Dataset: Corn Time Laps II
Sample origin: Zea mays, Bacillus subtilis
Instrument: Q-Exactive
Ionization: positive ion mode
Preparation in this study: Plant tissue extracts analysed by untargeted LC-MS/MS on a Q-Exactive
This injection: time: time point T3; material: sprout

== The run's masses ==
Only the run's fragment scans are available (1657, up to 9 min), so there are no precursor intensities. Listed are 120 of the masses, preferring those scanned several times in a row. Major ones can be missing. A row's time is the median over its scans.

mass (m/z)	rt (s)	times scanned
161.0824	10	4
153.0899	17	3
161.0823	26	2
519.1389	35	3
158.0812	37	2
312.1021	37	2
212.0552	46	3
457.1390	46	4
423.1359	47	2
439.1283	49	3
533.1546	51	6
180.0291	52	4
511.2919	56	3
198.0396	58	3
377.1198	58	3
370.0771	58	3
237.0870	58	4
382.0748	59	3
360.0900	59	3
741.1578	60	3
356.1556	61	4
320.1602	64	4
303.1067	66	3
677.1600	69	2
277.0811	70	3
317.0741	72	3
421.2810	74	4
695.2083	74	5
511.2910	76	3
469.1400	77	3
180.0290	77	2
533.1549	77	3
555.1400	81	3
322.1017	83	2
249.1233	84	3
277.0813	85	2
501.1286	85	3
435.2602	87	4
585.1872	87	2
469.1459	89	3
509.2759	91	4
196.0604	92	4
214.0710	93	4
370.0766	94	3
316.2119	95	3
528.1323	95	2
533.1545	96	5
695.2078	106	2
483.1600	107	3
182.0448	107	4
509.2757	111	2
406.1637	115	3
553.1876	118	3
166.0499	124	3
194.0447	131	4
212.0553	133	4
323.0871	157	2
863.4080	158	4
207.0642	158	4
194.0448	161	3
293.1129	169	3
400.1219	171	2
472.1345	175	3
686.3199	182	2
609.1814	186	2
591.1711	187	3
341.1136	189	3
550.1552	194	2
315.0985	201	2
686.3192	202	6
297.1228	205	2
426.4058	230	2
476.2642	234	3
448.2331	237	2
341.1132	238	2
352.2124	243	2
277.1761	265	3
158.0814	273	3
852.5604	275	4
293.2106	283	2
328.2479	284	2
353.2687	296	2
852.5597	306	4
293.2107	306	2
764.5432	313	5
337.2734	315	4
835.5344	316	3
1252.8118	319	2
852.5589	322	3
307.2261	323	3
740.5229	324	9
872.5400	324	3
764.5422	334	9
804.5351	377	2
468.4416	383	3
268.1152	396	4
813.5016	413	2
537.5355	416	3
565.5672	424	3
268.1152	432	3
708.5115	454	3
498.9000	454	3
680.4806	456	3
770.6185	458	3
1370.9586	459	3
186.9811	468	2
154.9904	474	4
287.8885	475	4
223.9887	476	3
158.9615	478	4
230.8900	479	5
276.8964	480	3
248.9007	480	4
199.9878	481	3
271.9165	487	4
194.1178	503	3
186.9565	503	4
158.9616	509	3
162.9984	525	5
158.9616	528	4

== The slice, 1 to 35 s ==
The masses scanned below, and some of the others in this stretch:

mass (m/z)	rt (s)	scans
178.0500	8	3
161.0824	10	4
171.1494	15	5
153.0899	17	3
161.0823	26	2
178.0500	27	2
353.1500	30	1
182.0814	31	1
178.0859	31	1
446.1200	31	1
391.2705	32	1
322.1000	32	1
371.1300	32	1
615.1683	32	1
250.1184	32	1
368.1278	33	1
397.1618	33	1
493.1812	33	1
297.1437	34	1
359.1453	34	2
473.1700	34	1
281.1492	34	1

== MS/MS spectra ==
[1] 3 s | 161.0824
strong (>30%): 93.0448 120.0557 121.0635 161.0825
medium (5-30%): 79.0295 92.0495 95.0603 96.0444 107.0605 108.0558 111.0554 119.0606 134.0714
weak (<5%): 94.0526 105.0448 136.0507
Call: Composition C8H9N4+; not identified further.
Fragment ions:
- 79.0295 C4H3N2+ (C4H6N2 lost)
- 92.0495 C6H6N+ (C2H3N3 lost)
- 93.0448 C5H5N2+ (C3H4N2 lost)
- 95.0603 C5H7N2+ (C3H2N2 lost)
- 105.0448 C6H5N2+ (C2H4N2 lost)
- 107.0605 C6H7N2+ (C2H2N2 lost)
- 108.0558 C5H6N3+ (C3H3N lost)
- 119.0606 C7H7N2+ (CH2N2 lost)
- 120.0557 C6H6N3+ (C2H3N lost)
- 121.0635 C6H7N3+•
- 134.0714 C7H8N3+ (HCN lost)
- 161.0825 C8H9N4+ precursor

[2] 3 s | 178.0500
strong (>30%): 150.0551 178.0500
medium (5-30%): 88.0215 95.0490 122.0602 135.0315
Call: Composition C9H8NO3+; not identified further.
Fragment ions:
- 95.0490 C6H7O+ (C3HNO2 lost)
- 122.0602 C7H8NO+ (C2O2 lost)
- 150.0551 C8H8NO2+ (CO lost)
- 178.0500 C9H8NO3+ precursor

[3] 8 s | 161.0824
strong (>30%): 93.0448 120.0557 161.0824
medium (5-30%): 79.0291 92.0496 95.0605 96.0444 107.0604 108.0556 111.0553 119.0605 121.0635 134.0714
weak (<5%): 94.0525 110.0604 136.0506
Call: Composition C8H9N4+; not identified further.
Fragment ions:
- 79.0291 C4H3N2+ (C4H6N2 lost)
- 92.0496 C6H6N+ (C2H3N3 lost)
- 93.0448 C5H5N2+ (C3H4N2 lost)
- 95.0605 C5H7N2+ (C3H2N2 lost)
- 107.0604 C6H7N2+ (C2H2N2 lost)
- 108.0556 C5H6N3+ (C3H3N lost)
- 119.0605 C7H7N2+ (CH2N2 lost)
- 120.0557 C6H6N3+ (C2H3N lost)
- 121.0635 C6H7N3+•
- 134.0714 C7H8N3+ (HCN lost)
- 161.0824 C8H9N4+ precursor

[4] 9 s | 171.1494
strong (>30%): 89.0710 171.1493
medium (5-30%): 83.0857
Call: Ion C9H19N2O+, likely [M+H]+ of C9H18N2O; structure open.
Fragment ions:
- 83.0857 C6H11+ (C3H8N2O lost)
- 89.0710 C3H9N2O+ (C6H10 lost)
- 171.1493 C9H19N2O+ precursor

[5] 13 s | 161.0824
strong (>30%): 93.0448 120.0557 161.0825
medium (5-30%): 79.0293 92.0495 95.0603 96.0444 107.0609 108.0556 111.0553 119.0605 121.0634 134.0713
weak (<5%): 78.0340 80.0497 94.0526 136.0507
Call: Composition C8H9N4+; not identified further.
Fragment ions:
- 78.0340 C5H4N+ (C3H5N3 lost)
- 79.0293 C4H3N2+ (C4H6N2 lost)
- 92.0495 C6H6N+ (C2H3N3 lost)
- 93.0448 C5H5N2+ (C3H4N2 lost)
- 95.0603 C5H7N2+ (C3H2N2 lost)
- 107.0609 C6H7N2+ (C2H2N2 lost)
- 108.0556 C5H6N3+ (C3H3N lost)
- 119.0605 C7H7N2+ (CH2N2 lost)
- 120.0557 C6H6N3+ (C2H3N lost)
- 121.0634 C6H7N3+•
- 134.0713 C7H8N3+ (HCN lost)
- 161.0825 C8H9N4+ precursor

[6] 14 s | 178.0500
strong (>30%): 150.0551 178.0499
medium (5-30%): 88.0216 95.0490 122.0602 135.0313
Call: Composition C9H8NO3+; not identified further.
Fragment ions:
- 95.0490 C6H7O+ (C3HNO2 lost)
- 122.0602 C7H8NO+ (C2O2 lost)
- 150.0551 C8H8NO2+ (CO lost)
- 178.0499 C9H8NO3+ precursor

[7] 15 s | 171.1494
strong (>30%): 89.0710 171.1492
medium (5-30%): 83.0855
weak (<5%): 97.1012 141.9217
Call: Ion C9H19N2O+, likely [M+H]+ of C9H18N2O; structure open.
Fragment ions:
- 83.0855 C6H11+ (C3H8N2O lost)
- 89.0710 C3H9N2O+ (C6H10 lost)
- 171.1492 C9H19N2O+ precursor
Possible structures for C9H18N2O [M+H]+ (probability):
- 0.30 1-Cyclohexyl-3-ethylurea, CCNC(=O)NC1CCCCC1
- 0.05 3-Cyclohexyl-1,1-dimethylurea, CN(C)C(=O)NC1CCCCC1
- 0.65 not listed

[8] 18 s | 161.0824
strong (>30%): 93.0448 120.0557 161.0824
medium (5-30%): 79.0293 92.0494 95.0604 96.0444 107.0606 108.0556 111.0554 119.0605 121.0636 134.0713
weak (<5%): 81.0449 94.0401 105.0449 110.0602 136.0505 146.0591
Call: Composition C8H9N4+; not identified further.
Fragment ions:
- 79.0293 C4H3N2+ (C4H6N2 lost)
- 92.0494 C6H6N+ (C2H3N3 lost)
- 93.0448 C5H5N2+ (C3H4N2 lost)
- 95.0604 C5H7N2+ (C3H2N2 lost)
- 105.0449 C6H5N2+ (C2H4N2 lost)
- 107.0606 C6H7N2+ (C2H2N2 lost)
- 108.0556 C5H6N3+ (C3H3N lost)
- 119.0605 C7H7N2+ (CH2N2 lost)
- 120.0557 C6H6N3+ (C2H3N lost)
- 121.0636 C6H7N3+•
- 134.0713 C7H8N3+ (HCN lost)
- 161.0824 C8H9N4+ precursor

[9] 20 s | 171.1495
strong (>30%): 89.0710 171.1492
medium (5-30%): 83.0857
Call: Ion C9H19N2O+, likely [M+H]+ of C9H18N2O; structure open.
Fragment ions:
- 83.0857 C6H11+ (C3H8N2O lost)
- 89.0710 C3H9N2O+ (C6H10 lost)
- 171.1492 C9H19N2O+ precursor

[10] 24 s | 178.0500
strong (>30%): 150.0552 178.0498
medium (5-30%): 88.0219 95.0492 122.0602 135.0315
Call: Composition C9H8NO3+; not identified further.
Fragment ions:
- 95.0492 C6H7O+ (C3HNO2 lost)
- 122.0602 C7H8NO+ (C2O2 lost)
- 150.0552 C8H8NO2+ (CO lost)
- 178.0498 C9H8NO3+ precursor

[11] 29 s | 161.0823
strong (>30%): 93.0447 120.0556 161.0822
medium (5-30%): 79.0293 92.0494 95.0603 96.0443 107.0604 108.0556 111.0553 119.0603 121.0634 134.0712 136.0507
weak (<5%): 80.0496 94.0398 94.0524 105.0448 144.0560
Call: Composition C8H9N4+; not identified further.
Fragment ions:
- 79.0293 C4H3N2+ (C4H6N2 lost)
- 92.0494 C6H6N+ (C2H3N3 lost)
- 93.0447 C5H5N2+ (C3H4N2 lost)
- 95.0603 C5H7N2+ (C3H2N2 lost)
- 107.0604 C6H7N2+ (C2H2N2 lost)
- 108.0556 C5H6N3+ (C3H3N lost)
- 119.0603 C7H7N2+ (CH2N2 lost)
- 120.0556 C6H6N3+ (C2H3N lost)
- 121.0634 C6H7N3+•
- 134.0712 C7H8N3+ (HCN lost)
- 161.0822 C8H9N4+ precursor

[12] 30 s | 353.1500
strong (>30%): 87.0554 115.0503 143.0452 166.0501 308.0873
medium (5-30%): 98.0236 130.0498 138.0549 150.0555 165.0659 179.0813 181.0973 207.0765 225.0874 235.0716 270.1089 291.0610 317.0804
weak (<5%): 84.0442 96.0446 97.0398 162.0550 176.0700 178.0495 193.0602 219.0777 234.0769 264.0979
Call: Small ions: 143.0452 C5H7N2O3+, 138.0549 C7H8NO2+, 130.0498 C5H8NO3+, 115.0503 C4H7N2O2+, 98.0236 C4H4NO2+, 87.0554 C3H7N2O+. No confident formula. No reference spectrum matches.

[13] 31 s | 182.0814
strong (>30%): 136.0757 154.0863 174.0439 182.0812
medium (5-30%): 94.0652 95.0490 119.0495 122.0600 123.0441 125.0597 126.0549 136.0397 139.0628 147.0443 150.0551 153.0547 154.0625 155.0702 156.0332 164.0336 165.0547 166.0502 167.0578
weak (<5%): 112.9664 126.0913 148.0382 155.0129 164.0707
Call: Ion C9H12NO3+, likely [M+H]+ of C9H11NO3; structure open.
Fragment ions:
- 94.0652 C6H8N+ (C3H4O3 lost)
- 95.0490 C6H7O+ (C3H5NO2 lost)
- 119.0495 C8H7O+ (CH5NO2 lost)
- 122.0600 C7H8NO+ (C2H4O2 lost)
- 123.0441 C7H7O2+ (C2H5NO lost)
- 125.0597 C7H9O2+ (C2H3NO lost)
- 126.0549 C6H8NO2+ (C3H4O lost)
- 136.0397 C7H6NO2+ (C2H6O lost)
- 136.0757 C8H10NO+ (CH2O2 lost)
- 139.0628 C7H9NO2+•
- 147.0443 C9H7O2+ (H2O + NH3 lost)
- 150.0551 C8H8NO2+ (CH4O lost)
- 153.0547 C8H9O3+ (CH3N lost)
- 154.0625 C8H10O3+•
- 154.0863 C8H12NO2+ (CO lost)
- 155.0702 C8H11O3+ (HCN lost)
- 164.0707 C9H10NO2+ (H2O lost)
- 165.0547 C9H9O3+ (NH3 lost)
- 166.0502 C8H8NO3+ (CH4 lost)
- 167.0578 C8H9NO3+•
- 182.0812 C9H12NO3+ precursor

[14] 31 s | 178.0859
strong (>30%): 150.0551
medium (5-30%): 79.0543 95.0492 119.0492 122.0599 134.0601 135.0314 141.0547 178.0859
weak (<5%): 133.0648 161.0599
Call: Composition C10H12NO2+; not identified further.
Fragment ions:
- 79.0543 C6H7+ (C4H5NO2 lost)
- 95.0492 C6H7O+ (C4H5NO lost)
- 119.0492 C8H7O+ (C2H5NO lost)
- 122.0599 C7H8NO+ (C3H4O lost)
- 133.0648 C9H9O+ (CH3NO lost)
- 134.0601 C8H8NO+ (C2H4O lost)
- 150.0551 C8H8NO2+ (C2H4 lost)
- 178.0859 C10H12NO2+ precursor

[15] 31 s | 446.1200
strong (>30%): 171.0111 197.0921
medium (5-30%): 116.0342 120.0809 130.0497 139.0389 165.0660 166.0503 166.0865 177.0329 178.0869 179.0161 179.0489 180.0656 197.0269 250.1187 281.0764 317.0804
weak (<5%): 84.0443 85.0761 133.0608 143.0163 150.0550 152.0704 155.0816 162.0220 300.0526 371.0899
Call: Small ions: 139.0389 C7H7O3+, 130.0497 C5H8NO3+, 120.0809 C8H10N+, 116.0342 C4H6NO3+. Possible markers: 120.0809 (phenylalanine immonium). Ranked ion formulas (unconfirmed): C21H24N3O4S2+, score 0.43. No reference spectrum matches.

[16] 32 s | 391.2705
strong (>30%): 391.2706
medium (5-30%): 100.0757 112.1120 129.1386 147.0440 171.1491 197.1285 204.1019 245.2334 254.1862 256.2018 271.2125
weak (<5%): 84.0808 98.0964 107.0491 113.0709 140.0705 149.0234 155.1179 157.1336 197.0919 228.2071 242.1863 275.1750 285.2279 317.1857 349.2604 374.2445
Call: Ion C21H35N4O3+, likely [M+H]+ of C21H34N4O3; structure open.
Fragment ions:
- 84.0808 C5H10N+
- 98.0964 C6H12N+
- 100.0757 C5H10NO+
- 107.0491 C7H7O+
- 112.1120 C7H14N+
- 113.0709 C5H9N2O+
- 129.1386 C7H17N2+
- 140.0705 C7H10NO2+
- 147.0440 C9H7O2+
- 149.0234 C8H5O3+
- 155.1179 C8H15N2O+
- 157.1336 C8H17N2O+
- 171.1491 C9H19N2O+
- 197.0919 C9H13N2O3+
- 197.1285 C10H17N2O2+
- 204.1019 C12H14NO2+
- 228.2071 C12H26N3O+
- 242.1863 C12H24N3O2+
- 245.2334 C12H29N4O+
- 254.1862 C13H24N3O2+
- 256.2018 C13H26N3O2+
- 271.2125 C13H27N4O2+
- 275.1750 C16H23N2O2+
- 285.2279 C14H29N4O2+
- 317.1857 C18H25N2O3+ (C3H10N2 lost)
- 349.2604 C19H33N4O2+ (C2H2O lost)
- 374.2445 C21H32N3O3+ (NH3 lost)
- 391.2706 C21H35N4O3+ precursor

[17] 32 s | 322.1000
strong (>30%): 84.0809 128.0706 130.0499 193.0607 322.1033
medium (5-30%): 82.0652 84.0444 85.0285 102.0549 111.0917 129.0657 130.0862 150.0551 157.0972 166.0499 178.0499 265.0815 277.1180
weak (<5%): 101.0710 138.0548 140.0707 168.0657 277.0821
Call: Small ions: 157.0972 C7H13N2O2+, 130.0862 C6H12NO2+, 130.0499 C5H8NO3+, 129.0657 C5H9N2O2+, 128.0706 C6H10NO2+, 111.0917 C6H11N2+, 102.0549 C4H8NO2+, 85.0285 C4H5O2+, 84.0809 C5H10N+, 84.0444 C4H6NO+, 82.0652 C5H8N+. Possible markers: 84.0809 (lysine or pipecolate immonium), 84.0444 (glutamate or glutamine fragment). Ranked ion formulas (unconfirmed): C12H17N3NaO6+, score 0.10. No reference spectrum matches.

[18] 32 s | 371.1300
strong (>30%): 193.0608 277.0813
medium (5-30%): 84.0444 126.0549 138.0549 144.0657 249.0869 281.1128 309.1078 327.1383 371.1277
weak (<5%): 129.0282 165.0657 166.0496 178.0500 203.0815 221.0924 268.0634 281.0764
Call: Small ions: 144.0657 C6H10NO3+, 138.0549 C7H8NO2+, 126.0549 C6H8NO2+, 84.0444 C4H6NO+. No confident formula. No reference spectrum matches.

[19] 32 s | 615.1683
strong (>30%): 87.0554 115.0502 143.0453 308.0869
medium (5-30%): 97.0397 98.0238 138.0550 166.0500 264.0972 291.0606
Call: The ion at 308.0869 would be the monomer if this is a proton-bound dimer. Small ions: 143.0453 C5H7N2O3+, 138.0550 C7H8NO2+, 115.0502 C4H7N2O2+, 98.0238 C4H4NO2+, 97.0397 C4H5N2O+, 87.0554 C3H7N2O+. No confident formula. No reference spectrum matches.

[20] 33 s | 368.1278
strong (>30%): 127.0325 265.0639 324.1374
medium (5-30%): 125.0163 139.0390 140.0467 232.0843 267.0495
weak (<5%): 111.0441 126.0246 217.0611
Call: Losses from the precursor: CO2 to 324.1374. Ranked ion formulas (unconfirmed): C16H22N3O5S+, score 0.81. Top candidate: [M+H]+ of C16H21N3O5S. If C16H22N3O5S+: assigned product ions: 324.1374 C15H22N3O3S+, 265.0639 C12H13N2O3S+, 217.0611 C11H9N2O3+, 139.0390 C7H7O3+, 127.0325 C5H7N2S+, 125.0163 C5H5N2S+. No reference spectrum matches.

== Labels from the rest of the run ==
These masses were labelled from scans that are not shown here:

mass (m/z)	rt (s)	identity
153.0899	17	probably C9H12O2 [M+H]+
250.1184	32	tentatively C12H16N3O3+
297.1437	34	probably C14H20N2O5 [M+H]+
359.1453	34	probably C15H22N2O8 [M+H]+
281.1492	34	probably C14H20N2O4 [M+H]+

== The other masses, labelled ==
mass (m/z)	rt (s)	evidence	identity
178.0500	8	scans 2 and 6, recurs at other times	C9H8NO3+ (perhaps background, or a peak's tail)
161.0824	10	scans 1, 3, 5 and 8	C8H9N4+
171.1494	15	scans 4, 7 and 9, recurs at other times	probably C9H18N2O [M+H]+ (perhaps background, or a peak's tail)
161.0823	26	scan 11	C8H9N4+
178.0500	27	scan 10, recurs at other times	C9H8NO3+ (perhaps background, or a peak's tail)
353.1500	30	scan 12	unassigned
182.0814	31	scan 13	probably C9H11NO3 [M+H]+
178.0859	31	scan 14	C10H12NO2+
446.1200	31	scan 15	unassigned
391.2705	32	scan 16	probably C21H34N4O3 [M+H]+
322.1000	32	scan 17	unassigned
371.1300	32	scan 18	unassigned
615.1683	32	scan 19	unassigned
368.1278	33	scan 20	unassigned
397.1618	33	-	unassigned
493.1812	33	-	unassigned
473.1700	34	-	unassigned